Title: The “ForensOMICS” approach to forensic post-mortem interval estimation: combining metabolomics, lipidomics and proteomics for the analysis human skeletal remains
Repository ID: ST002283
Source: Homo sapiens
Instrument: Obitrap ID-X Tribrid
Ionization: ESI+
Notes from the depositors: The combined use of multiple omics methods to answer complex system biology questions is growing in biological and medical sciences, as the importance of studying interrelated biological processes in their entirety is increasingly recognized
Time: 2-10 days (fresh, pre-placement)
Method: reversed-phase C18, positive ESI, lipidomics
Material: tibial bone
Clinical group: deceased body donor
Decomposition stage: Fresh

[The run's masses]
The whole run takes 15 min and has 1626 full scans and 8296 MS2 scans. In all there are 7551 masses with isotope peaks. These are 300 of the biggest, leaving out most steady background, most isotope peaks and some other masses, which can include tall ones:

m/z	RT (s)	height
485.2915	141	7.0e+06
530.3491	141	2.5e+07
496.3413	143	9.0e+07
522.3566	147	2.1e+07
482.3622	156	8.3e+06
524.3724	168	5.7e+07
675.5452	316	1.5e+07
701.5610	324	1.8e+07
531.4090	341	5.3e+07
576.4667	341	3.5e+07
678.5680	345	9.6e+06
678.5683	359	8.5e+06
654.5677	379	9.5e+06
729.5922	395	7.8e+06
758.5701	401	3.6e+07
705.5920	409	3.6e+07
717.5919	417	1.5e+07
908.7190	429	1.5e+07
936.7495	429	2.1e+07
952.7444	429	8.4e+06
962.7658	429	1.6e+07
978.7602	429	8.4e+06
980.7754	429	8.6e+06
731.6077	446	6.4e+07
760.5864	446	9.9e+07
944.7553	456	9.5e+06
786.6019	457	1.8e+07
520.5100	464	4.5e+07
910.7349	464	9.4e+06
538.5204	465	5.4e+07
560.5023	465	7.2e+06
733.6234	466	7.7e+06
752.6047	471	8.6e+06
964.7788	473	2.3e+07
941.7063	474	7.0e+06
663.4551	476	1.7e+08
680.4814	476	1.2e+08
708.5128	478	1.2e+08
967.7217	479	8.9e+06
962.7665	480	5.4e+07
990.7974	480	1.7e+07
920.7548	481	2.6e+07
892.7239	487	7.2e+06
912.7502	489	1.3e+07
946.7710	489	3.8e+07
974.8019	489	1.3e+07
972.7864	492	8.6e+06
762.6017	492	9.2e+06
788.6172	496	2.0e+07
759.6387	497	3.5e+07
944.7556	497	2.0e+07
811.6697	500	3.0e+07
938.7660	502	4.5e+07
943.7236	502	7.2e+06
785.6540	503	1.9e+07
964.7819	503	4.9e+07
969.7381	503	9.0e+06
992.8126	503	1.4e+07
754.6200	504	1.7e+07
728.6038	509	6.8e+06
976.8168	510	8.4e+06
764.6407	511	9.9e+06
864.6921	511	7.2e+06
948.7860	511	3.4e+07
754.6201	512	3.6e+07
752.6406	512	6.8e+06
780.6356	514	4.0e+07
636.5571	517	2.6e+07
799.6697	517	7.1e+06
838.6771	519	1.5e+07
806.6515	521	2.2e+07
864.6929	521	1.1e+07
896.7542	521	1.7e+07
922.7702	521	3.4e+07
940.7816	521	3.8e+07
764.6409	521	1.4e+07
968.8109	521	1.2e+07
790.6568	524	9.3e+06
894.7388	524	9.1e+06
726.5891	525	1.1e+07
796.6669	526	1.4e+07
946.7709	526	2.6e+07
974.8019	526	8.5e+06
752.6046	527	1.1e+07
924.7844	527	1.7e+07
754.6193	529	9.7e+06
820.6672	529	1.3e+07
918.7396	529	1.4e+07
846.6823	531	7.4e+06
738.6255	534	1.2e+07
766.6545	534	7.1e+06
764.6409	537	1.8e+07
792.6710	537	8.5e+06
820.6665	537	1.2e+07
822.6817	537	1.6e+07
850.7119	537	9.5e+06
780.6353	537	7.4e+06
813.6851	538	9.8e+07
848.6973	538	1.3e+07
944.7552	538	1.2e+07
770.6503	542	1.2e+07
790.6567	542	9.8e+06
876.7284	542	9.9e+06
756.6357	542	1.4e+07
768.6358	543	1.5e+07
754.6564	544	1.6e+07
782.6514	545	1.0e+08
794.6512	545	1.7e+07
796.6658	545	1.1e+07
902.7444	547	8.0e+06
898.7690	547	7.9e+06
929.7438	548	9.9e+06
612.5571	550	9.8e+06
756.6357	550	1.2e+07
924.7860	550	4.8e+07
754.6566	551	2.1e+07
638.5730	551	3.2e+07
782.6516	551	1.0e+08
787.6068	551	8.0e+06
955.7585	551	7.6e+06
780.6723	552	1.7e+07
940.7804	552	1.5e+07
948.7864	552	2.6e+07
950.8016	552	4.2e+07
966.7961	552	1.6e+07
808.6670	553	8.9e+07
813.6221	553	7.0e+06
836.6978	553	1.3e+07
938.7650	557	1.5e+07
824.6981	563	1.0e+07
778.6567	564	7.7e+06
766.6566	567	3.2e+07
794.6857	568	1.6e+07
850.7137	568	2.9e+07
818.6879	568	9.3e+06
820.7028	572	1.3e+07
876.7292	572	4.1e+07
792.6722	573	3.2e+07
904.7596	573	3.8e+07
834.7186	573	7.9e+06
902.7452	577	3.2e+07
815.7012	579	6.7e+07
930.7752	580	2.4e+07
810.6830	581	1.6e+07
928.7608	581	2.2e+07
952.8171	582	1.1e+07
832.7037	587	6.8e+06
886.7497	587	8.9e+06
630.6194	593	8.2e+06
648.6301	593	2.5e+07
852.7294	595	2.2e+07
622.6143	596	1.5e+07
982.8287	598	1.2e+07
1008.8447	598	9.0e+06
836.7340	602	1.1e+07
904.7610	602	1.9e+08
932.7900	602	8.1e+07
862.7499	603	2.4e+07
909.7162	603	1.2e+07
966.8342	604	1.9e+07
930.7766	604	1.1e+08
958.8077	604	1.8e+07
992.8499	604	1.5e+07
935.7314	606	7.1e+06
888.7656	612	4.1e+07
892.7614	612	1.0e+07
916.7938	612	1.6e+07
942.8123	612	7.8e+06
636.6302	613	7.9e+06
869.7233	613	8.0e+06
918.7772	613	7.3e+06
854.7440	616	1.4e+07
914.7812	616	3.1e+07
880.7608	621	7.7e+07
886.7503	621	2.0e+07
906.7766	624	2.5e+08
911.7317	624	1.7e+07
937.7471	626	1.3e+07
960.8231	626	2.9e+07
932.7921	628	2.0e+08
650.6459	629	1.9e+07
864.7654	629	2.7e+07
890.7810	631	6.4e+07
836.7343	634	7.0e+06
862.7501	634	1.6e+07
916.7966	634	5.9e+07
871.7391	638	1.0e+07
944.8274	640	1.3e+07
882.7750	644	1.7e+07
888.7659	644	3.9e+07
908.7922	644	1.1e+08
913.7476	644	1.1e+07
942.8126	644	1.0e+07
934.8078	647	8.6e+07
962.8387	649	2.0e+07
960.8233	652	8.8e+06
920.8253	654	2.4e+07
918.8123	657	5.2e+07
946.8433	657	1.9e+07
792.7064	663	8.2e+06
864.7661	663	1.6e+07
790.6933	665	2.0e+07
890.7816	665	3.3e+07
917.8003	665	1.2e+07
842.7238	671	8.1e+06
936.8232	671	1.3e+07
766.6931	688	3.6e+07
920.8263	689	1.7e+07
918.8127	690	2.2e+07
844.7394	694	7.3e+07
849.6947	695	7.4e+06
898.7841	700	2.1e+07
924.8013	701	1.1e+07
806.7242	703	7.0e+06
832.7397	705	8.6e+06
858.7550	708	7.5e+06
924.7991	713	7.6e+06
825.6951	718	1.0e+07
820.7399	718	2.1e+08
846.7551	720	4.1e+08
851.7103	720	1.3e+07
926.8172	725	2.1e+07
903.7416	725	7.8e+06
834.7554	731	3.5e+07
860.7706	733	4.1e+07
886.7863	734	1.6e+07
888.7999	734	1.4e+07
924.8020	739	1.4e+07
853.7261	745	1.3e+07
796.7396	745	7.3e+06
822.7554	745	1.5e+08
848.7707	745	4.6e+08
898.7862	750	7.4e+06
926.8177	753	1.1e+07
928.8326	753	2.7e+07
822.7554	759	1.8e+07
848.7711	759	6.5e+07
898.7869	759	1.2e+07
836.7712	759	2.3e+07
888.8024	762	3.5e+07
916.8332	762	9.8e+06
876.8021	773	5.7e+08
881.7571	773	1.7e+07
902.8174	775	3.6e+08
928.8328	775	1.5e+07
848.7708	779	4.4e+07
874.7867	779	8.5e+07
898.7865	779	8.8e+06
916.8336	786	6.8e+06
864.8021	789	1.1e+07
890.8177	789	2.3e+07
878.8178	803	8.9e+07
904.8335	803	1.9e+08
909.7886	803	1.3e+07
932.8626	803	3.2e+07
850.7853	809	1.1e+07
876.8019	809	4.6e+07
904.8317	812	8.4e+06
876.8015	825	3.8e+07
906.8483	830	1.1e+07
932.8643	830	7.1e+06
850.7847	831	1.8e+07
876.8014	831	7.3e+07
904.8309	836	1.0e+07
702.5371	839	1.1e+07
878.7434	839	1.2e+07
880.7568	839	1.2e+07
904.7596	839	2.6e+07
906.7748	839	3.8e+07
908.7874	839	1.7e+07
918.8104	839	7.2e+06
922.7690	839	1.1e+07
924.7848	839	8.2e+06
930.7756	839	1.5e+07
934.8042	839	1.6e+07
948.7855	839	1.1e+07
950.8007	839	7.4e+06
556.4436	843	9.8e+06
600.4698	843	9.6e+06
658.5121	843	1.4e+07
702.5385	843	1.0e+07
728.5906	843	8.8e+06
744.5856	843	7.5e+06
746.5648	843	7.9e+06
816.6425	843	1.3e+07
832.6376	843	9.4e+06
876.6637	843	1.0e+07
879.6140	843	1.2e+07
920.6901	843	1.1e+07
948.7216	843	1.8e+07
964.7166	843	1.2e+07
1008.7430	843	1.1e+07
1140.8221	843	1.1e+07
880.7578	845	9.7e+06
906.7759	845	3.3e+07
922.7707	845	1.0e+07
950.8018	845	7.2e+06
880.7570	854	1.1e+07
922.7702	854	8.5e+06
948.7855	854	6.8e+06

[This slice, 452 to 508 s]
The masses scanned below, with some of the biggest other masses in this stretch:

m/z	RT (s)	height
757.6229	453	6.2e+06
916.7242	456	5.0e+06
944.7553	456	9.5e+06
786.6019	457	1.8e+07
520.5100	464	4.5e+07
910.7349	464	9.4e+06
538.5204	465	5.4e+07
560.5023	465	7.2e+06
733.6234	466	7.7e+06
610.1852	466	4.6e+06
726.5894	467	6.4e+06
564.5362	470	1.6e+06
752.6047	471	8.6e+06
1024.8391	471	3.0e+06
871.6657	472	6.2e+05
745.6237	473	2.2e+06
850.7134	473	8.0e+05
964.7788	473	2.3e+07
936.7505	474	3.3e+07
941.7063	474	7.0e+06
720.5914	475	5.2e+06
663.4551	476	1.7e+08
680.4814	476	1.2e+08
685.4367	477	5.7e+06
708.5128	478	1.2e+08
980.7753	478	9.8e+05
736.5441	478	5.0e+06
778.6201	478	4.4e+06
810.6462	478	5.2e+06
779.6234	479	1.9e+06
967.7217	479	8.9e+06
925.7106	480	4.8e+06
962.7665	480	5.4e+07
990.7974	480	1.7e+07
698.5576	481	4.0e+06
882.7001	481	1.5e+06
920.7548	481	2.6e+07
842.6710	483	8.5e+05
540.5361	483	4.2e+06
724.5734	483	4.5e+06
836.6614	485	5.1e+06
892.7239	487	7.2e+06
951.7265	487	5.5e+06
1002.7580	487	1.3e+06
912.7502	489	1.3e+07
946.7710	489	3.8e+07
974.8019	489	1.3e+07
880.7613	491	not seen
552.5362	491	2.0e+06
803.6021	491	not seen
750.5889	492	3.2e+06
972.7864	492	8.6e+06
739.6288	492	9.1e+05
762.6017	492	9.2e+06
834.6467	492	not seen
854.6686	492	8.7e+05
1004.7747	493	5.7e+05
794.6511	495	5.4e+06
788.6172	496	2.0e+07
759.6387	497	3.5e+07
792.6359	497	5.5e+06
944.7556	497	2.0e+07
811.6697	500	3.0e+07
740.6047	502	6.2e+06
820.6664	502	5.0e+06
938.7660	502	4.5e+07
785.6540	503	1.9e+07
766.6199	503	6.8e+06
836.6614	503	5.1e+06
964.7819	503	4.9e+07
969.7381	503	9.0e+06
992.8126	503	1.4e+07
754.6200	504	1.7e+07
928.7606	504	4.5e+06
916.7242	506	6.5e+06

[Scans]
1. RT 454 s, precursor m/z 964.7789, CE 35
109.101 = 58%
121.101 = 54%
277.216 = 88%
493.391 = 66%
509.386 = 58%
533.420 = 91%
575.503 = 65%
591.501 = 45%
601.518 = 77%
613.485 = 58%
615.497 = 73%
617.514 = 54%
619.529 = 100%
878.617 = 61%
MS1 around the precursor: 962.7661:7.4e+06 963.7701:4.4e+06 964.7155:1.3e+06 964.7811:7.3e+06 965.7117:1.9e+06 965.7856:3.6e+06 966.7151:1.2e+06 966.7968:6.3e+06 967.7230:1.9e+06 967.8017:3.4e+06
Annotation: Fragments with one fitting formula: 109.101 C8H13+.

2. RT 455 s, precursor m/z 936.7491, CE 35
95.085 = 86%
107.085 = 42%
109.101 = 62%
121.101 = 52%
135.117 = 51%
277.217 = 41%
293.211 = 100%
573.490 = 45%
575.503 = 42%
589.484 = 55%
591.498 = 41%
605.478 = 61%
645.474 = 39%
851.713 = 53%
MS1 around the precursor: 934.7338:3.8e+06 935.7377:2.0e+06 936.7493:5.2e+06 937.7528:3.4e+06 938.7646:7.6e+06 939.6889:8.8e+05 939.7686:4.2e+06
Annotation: Fragments with one fitting formula: 109.101 C8H13+, 107.085 C8H11+, 95.085 C7H11+.

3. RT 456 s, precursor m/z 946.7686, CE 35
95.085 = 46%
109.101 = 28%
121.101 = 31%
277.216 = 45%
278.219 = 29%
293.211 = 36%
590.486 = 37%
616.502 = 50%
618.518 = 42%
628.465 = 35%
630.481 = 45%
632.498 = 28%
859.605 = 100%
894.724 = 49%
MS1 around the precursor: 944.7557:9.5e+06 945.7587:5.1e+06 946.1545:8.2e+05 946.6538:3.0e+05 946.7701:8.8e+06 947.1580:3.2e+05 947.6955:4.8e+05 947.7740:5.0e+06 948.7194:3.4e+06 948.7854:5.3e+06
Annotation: Ion formula probably C57H104NO9+. A better scan would help confirm this.
Fragment ions:
  m/z 95.085 C7H11+
  m/z 109.101 C8H13+
  m/z 277.216 C18H29O2+
  m/z 293.211 C18H29O3+

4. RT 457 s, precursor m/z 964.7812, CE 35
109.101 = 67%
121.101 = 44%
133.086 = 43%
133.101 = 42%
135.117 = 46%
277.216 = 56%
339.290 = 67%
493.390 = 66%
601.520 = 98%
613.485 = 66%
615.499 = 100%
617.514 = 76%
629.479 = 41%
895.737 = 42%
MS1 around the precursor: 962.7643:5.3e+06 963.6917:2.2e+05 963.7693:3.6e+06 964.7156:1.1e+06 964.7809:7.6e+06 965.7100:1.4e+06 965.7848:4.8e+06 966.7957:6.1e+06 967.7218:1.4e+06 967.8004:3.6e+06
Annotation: Fragments with one fitting formula: 109.101 C8H13+.

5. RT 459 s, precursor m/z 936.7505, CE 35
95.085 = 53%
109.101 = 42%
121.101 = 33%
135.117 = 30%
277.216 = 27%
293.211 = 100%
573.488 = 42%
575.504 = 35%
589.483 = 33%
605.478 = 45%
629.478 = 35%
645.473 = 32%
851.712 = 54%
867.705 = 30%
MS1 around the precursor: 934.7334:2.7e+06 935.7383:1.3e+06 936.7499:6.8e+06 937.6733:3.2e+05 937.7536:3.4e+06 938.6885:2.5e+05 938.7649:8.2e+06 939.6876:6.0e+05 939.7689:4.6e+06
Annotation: Ion formula probably C55H102NO10+. This ion alone may not settle the call.
Fragment ions:
  m/z 95.085 C7H11+
  m/z 109.101 C8H13+
  m/z 277.216 C18H29O2+
  m/z 293.211 C18H29O3+
  m/z 573.488 C37H65O4+
  m/z 575.504 C37H67O4+
  m/z 589.483 C37H65O5+
  m/z 605.478 C37H65O6+

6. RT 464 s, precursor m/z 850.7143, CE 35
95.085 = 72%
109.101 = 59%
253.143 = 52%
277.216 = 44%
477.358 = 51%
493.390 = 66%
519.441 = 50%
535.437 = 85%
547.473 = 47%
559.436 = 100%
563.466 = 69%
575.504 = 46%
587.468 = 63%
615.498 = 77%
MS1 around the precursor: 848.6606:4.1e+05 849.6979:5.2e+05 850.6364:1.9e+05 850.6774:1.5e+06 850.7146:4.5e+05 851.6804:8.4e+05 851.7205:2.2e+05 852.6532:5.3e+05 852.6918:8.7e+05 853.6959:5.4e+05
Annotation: Ion formula probably C51H96NO8+. The spectrum may be mixed.
Fragment ions:
  m/z 95.085 C7H11+
  m/z 109.101 C8H13+
  m/z 253.143 C14H21O4+
  m/z 277.216 C18H29O2+
  m/z 477.358 C29H49O5+
  m/z 493.390 C30H53O5+
  m/z 519.441 C33H59O4+
  m/z 535.437 C33H59O5+
  m/z 547.473 C35H63O4+
  m/z 563.466 C35H63O5+
  m/z 575.504 C37H67O4+

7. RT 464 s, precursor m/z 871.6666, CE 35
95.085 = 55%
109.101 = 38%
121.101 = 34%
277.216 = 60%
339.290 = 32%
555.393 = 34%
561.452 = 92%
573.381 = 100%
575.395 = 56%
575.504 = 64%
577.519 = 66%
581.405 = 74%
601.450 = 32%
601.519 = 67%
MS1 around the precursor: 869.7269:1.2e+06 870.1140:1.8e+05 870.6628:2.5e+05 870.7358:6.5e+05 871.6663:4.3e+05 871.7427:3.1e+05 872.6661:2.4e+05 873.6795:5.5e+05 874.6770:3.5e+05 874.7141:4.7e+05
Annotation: Fragments with one fitting formula: 109.101 C8H13+, 95.085 C7H11+.

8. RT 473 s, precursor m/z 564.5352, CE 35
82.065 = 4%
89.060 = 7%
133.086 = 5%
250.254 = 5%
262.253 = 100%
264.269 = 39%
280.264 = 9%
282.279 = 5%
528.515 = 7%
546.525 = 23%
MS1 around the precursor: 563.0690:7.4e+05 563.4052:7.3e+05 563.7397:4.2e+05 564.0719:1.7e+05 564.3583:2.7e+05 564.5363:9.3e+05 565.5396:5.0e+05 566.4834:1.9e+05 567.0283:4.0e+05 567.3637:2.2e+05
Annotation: Fragments are those of a ceramide. Mass fits Cer 36:2;O2, C36H69NO3, as [M+H]+.
Fragment ions:
  m/z 82.065 C5H8N+
  m/z 250.254 C17H32N+
  m/z 262.253 C18H32N+
  m/z 264.269 C18H34N+
  m/z 280.264 C18H34NO+
  m/z 282.279 C18H36NO+
  m/z 528.515 C36H66NO+
  m/z 546.525 C36H68NO2+

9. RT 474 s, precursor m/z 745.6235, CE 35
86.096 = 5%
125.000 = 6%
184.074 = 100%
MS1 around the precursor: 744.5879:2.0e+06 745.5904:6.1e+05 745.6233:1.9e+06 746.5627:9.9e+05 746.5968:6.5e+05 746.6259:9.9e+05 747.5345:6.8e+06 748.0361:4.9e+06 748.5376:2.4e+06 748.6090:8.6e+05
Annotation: SM 37:1;O2, C42H85N2O6P, [M+H]+; sphingomyelin by its class-specific fragments.
Fragment ions:
  m/z 86.096 C5H12N+
  m/z 125.000 C2H6O4P+
  m/z 184.074 C5H15NO4P+

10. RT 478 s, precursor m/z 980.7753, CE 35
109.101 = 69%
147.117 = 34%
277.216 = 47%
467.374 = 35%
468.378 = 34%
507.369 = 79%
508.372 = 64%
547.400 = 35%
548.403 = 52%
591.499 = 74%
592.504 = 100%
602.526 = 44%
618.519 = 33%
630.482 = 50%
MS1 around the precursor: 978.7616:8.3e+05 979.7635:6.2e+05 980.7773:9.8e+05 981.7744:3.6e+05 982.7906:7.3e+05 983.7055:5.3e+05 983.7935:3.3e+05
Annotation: Fragments with one fitting formula: 147.117 C11H15+, 109.101 C8H13+.

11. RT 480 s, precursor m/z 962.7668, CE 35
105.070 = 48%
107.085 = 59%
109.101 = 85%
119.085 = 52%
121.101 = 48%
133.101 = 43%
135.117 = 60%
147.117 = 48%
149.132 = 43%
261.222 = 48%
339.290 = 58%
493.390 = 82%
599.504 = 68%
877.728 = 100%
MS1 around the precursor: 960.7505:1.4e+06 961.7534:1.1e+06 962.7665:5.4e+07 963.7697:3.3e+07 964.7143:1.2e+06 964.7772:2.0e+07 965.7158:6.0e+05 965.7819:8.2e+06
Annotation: Fragments with one fitting formula: 149.132 C11H17+, 147.117 C11H15+, 119.085 C9H11+, 109.101 C8H13+, 107.085 C8H11+, 105.070 C8H9+.

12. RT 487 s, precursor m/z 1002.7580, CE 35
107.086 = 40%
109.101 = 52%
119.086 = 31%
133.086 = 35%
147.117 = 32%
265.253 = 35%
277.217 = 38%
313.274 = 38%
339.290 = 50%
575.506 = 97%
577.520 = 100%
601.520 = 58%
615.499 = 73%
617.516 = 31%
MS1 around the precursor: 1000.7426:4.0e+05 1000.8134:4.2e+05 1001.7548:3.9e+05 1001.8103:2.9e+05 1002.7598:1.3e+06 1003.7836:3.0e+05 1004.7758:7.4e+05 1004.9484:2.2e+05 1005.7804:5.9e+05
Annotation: Fragments with one fitting formula: 147.117 C11H15+, 119.086 C9H11+, 109.101 C8H13+, 107.086 C8H11+.

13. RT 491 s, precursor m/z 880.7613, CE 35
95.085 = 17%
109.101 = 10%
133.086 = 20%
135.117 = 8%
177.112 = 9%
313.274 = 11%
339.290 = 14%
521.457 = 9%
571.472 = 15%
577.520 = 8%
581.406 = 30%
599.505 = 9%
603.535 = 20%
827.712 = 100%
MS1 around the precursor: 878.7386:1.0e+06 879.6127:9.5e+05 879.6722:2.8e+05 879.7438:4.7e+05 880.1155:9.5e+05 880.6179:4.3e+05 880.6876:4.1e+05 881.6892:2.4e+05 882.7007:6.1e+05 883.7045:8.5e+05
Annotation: Ion formula probably C53H102NO8+.
Fragment ions:
  m/z 95.085 C7H11+
  m/z 109.101 C8H13+
  m/z 313.274 C19H37O3+
  m/z 339.290 C21H39O3+
  m/z 521.457 C33H61O4+
  m/z 577.520 C37H69O4+
  m/z 603.535 C39H71O4+
  m/z 827.712 C53H95O6+

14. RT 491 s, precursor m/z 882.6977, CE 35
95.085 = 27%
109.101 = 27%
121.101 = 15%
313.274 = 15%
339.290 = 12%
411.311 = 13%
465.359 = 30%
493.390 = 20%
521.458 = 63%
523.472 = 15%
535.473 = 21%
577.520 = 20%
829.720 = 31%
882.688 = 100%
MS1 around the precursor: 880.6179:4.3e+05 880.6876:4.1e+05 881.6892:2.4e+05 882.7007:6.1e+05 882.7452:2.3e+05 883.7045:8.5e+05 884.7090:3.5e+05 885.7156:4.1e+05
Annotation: Fragments with one fitting formula: 109.101 C8H13+, 95.085 C7H11+.

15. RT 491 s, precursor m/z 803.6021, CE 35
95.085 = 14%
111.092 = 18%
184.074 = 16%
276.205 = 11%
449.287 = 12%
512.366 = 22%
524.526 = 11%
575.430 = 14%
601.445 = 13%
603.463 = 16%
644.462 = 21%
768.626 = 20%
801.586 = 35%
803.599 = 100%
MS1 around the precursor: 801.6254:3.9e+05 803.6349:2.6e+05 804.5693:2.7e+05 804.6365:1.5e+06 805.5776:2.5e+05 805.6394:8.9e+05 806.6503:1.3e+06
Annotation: Fragments with one fitting formula: 111.092 C6H11N2+, 95.085 C7H11+.

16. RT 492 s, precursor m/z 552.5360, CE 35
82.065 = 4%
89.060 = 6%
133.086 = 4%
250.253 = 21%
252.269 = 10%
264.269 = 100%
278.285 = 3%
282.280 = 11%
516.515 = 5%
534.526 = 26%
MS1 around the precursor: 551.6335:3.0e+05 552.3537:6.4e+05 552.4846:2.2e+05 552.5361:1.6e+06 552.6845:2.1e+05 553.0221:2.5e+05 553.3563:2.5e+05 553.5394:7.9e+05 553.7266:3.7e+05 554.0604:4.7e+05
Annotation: Cer 18:1;O2/17:0, C35H69NO3, [M+H]+; ceramide by its class-specific fragments. Double-bond positions are not determined.
Fragment ions:
  m/z 250.253 C17H32N+
  m/z 252.269 C17H34N+
  m/z 264.269 C18H34N+
  m/z 282.280 C18H36NO+
  m/z 516.515 C35H66NO+
  m/z 534.526 C35H68NO2+

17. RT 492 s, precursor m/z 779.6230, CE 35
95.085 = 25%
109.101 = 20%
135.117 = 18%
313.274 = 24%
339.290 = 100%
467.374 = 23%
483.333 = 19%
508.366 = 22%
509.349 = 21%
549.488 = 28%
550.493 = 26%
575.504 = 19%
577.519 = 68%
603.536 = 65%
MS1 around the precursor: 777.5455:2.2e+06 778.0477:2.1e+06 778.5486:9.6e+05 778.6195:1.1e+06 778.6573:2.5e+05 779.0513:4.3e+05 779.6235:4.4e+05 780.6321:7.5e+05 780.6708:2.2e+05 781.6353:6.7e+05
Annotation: Fragments with one fitting formula: 109.101 C8H13+, 95.085 C7H11+.

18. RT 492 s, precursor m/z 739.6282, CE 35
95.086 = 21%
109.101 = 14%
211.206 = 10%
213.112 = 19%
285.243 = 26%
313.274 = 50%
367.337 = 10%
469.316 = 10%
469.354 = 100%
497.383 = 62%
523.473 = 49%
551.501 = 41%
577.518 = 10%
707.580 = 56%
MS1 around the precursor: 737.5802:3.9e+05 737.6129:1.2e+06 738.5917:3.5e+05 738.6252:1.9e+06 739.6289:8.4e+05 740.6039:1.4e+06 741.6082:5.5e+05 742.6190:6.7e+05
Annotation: Fragments with one fitting formula: 109.101 C8H13+, 95.086 C7H11+.

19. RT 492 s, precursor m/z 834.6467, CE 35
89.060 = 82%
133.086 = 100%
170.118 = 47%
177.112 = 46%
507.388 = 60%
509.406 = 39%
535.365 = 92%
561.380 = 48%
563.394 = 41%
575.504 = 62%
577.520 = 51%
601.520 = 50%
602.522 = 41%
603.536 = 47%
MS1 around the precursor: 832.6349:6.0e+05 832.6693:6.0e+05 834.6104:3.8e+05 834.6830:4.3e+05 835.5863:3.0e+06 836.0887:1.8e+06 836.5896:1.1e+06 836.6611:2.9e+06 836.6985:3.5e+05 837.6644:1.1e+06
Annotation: Fragments with one fitting formula: 170.118 C9H16NO2+, 89.060 C4H9O2+.

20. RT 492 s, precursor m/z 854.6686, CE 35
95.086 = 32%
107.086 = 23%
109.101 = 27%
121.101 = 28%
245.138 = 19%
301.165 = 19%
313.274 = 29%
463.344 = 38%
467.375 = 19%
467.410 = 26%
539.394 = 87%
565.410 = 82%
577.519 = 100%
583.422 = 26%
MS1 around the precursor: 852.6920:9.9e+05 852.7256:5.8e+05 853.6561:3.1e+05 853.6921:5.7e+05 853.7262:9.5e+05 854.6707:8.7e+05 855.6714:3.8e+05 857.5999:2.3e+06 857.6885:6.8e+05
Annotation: Fragments with one fitting formula: 109.101 C8H13+, 107.086 C8H11+, 95.086 C7H11+.

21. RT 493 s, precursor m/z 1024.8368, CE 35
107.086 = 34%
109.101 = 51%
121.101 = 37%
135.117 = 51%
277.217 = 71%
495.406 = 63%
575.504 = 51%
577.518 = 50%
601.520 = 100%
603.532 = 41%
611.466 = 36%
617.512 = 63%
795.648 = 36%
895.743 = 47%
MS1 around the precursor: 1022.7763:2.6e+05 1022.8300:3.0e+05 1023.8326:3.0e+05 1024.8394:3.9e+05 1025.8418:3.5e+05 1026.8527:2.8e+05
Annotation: Ion formula probably C67H110NO6+. A better scan would help confirm this.
Fragment ions:
  m/z 107.086 C8H11+
  m/z 109.101 C8H13+
  m/z 277.217 C18H29O2+
  m/z 495.406 C30H55O5+
  m/z 575.504 C37H67O4+
  m/z 577.518 C37H69O4+
  m/z 601.520 C39H69O4+
  m/z 603.532 C39H71O4+
  m/z 611.466 C39H63O5+
  m/z 617.512 C39H69O5+
  m/z 795.648 C51H87O6+
  m/z 895.743 C60H97NO4+•

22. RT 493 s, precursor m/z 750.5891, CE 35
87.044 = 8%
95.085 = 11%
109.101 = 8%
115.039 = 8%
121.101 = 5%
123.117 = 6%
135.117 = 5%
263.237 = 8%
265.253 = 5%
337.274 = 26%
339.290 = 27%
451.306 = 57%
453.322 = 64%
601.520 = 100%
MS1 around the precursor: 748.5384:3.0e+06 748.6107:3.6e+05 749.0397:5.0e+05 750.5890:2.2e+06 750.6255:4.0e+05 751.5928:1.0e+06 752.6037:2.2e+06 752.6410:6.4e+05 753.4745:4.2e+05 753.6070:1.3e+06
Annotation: Ion formula probably C44H80NO8+.
Fragment ions:
  m/z 87.044 C4H7O2+
  m/z 95.085 C7H11+
  m/z 109.101 C8H13+
  m/z 115.039 C5H7O3+
  m/z 123.117 C9H15+
  m/z 263.237 C18H31O+
  m/z 265.253 C18H33O+
  m/z 337.274 C21H37O3+
  m/z 339.290 C21H39O3+
  m/z 451.306 C26H43O6+
  m/z 453.322 C26H45O6+
  m/z 601.520 C39H69O4+

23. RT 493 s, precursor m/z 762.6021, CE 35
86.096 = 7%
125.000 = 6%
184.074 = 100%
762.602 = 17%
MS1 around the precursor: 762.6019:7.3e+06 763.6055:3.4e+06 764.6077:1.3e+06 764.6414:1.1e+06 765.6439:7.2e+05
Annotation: Level 3: PC 34:0 | C42H84NO8P | [M+H]+.
Fragment ions:
  m/z 86.096 C5H12N+
  m/z 125.000 C2H6O4P+
  m/z 184.074 C5H15NO4P+
  m/z 762.602 C42H85NO8P+ (precursor)

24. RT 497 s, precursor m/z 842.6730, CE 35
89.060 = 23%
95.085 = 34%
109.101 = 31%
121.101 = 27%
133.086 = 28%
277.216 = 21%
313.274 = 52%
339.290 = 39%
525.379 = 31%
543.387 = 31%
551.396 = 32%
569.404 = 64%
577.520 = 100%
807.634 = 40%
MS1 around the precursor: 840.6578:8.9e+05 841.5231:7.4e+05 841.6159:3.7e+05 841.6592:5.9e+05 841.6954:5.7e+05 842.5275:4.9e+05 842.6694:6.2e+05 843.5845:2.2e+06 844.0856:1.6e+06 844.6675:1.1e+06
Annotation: Ion formula probably C48H92NO10+. This ion alone may not settle the call.
Fragment ions:
  m/z 95.085 C7H11+
  m/z 109.101 C8H13+
  m/z 277.216 C18H29O2+
  m/z 313.274 C19H37O3+
  m/z 339.290 C21H39O3+
  m/z 525.379 C30H53O7+
  m/z 543.387 C30H55O8+
  m/z 569.404 C32H57O8+
  m/z 577.520 C37H69O4+
  m/z 807.634 C48H87O9+

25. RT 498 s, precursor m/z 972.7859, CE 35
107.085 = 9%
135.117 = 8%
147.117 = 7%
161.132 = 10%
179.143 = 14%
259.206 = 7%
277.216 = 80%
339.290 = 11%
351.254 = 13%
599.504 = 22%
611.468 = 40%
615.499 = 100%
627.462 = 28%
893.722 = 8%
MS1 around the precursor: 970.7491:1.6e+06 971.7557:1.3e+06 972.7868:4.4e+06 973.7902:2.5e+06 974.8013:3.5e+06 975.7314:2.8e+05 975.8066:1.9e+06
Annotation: Fragments with one fitting formula: 161.132 C12H17+, 147.117 C11H15+, 107.085 C8H11+.

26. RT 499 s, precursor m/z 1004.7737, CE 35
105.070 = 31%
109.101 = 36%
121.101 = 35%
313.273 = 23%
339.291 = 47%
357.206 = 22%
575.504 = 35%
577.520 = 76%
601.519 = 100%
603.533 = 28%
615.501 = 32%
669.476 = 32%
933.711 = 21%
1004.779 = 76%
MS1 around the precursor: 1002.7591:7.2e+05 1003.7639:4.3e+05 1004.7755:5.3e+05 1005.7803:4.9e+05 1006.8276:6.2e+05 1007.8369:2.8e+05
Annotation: Fragments with one fitting formula: 109.101 C8H13+, 105.070 C8H9+.

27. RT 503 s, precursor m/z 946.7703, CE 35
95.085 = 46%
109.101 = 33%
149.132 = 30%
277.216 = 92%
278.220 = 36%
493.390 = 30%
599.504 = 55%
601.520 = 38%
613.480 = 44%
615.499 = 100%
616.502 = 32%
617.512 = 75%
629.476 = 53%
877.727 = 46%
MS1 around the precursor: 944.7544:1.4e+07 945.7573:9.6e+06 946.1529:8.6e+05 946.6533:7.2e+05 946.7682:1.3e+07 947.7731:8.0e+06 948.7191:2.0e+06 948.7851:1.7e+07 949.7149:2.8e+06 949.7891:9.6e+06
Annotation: Ion formula probably C57H104NO9+.
Fragment ions:
  m/z 95.085 C7H11+
  m/z 109.101 C8H13+
  m/z 149.132 C11H17+
  m/z 277.216 C18H29O2+
  m/z 493.390 C30H53O5+
  m/z 599.504 C39H67O4+
  m/z 601.520 C39H69O4+
  m/z 613.480 C39H65O5+
  m/z 615.499 C39H67O5+
  m/z 617.512 C39H69O5+
  m/z 629.476 C39H65O6+

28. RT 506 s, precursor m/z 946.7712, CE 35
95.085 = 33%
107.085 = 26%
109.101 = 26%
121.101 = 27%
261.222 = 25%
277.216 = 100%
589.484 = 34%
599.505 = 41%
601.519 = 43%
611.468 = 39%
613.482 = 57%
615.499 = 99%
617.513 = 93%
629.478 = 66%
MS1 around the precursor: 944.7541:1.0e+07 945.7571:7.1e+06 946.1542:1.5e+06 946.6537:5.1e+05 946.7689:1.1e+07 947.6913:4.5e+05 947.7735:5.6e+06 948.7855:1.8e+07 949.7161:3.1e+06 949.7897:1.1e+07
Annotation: Ion formula probably C57H104NO9+.
Fragment ions:
  m/z 95.085 C7H11+
  m/z 107.085 C8H11+
  m/z 109.101 C8H13+
  m/z 261.222 C18H29O+
  m/z 277.216 C18H29O2+
  m/z 589.484 C37H65O5+
  m/z 599.505 C39H67O4+
  m/z 601.519 C39H69O4+
  m/z 613.482 C39H65O5+
  m/z 615.499 C39H67O5+
  m/z 617.513 C39H69O5+
  m/z 629.478 C39H65O6+

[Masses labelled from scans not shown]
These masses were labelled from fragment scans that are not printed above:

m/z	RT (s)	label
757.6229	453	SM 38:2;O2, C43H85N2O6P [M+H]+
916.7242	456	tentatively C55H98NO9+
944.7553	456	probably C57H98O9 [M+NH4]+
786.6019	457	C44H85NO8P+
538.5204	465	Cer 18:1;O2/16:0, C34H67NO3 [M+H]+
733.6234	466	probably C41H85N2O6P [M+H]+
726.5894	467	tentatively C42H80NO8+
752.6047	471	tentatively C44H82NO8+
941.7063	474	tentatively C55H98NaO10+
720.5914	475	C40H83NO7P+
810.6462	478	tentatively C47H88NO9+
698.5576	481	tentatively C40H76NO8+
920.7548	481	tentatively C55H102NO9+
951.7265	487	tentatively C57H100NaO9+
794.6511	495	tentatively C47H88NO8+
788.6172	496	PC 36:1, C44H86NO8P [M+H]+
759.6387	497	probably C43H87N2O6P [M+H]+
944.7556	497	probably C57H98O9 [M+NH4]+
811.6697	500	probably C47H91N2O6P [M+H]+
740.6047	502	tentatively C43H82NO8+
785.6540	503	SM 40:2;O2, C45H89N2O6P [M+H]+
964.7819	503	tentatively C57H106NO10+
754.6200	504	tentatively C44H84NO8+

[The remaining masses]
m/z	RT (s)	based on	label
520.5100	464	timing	probably [M+H-H2O]+ of the molecule that gives 538.5204 (Cer 18:1;O2/16:0)
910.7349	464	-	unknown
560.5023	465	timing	probably [M+Na]+ of the molecule that gives 538.5204 (Cer 18:1;O2/16:0)
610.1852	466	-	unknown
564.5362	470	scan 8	Cer 36:2;O2, C36H69NO3 [M+H]+
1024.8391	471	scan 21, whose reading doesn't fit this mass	unknown
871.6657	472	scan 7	unknown
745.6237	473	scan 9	SM 37:1;O2, C42H85N2O6P [M+H]+
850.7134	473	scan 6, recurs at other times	tentatively C51H96NO8+ (the spectrum may be mixed) (perhaps background, or a peak's tail)
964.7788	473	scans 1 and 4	unknown
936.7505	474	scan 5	tentatively C55H102NO10+
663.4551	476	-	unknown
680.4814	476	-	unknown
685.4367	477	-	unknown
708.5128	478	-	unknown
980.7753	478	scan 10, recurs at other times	unknown (perhaps background, or a peak's tail)
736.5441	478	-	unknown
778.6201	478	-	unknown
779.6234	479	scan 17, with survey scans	probably an isotope peak of 778.6201
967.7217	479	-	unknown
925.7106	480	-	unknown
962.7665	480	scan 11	unknown
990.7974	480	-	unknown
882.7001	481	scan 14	unknown
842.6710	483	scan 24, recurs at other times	tentatively C48H92NO10+ (perhaps background, or a peak's tail)
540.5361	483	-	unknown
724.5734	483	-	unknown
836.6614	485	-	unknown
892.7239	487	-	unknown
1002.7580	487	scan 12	unknown
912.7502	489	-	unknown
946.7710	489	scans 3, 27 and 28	tentatively C57H104NO9+
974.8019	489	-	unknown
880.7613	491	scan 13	tentatively C53H102NO8+ (not in the survey scan, so doubtful)
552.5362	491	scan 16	Cer 18:1;O2/17:0, C35H69NO3 [M+H]+
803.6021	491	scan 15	unknown
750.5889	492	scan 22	tentatively C44H80NO8+
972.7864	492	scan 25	unknown
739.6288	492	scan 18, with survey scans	probably an isotope peak of 738.6248
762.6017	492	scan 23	PC 34:0, C42H84NO8P [M+H]+
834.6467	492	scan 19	unknown
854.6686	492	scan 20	unknown
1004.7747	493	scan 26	unknown
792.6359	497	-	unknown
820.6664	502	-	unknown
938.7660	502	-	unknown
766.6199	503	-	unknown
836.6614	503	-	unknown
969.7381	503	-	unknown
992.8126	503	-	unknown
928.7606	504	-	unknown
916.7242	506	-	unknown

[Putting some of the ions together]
- At 465 s, 3 masses probably come from one molecule, Cer 18:1;O2/16:0 (C34H67NO3): 538.5204 [M+H]+, 560.5023 [M+Na]+ and 520.5100 [M+H-H2O]+.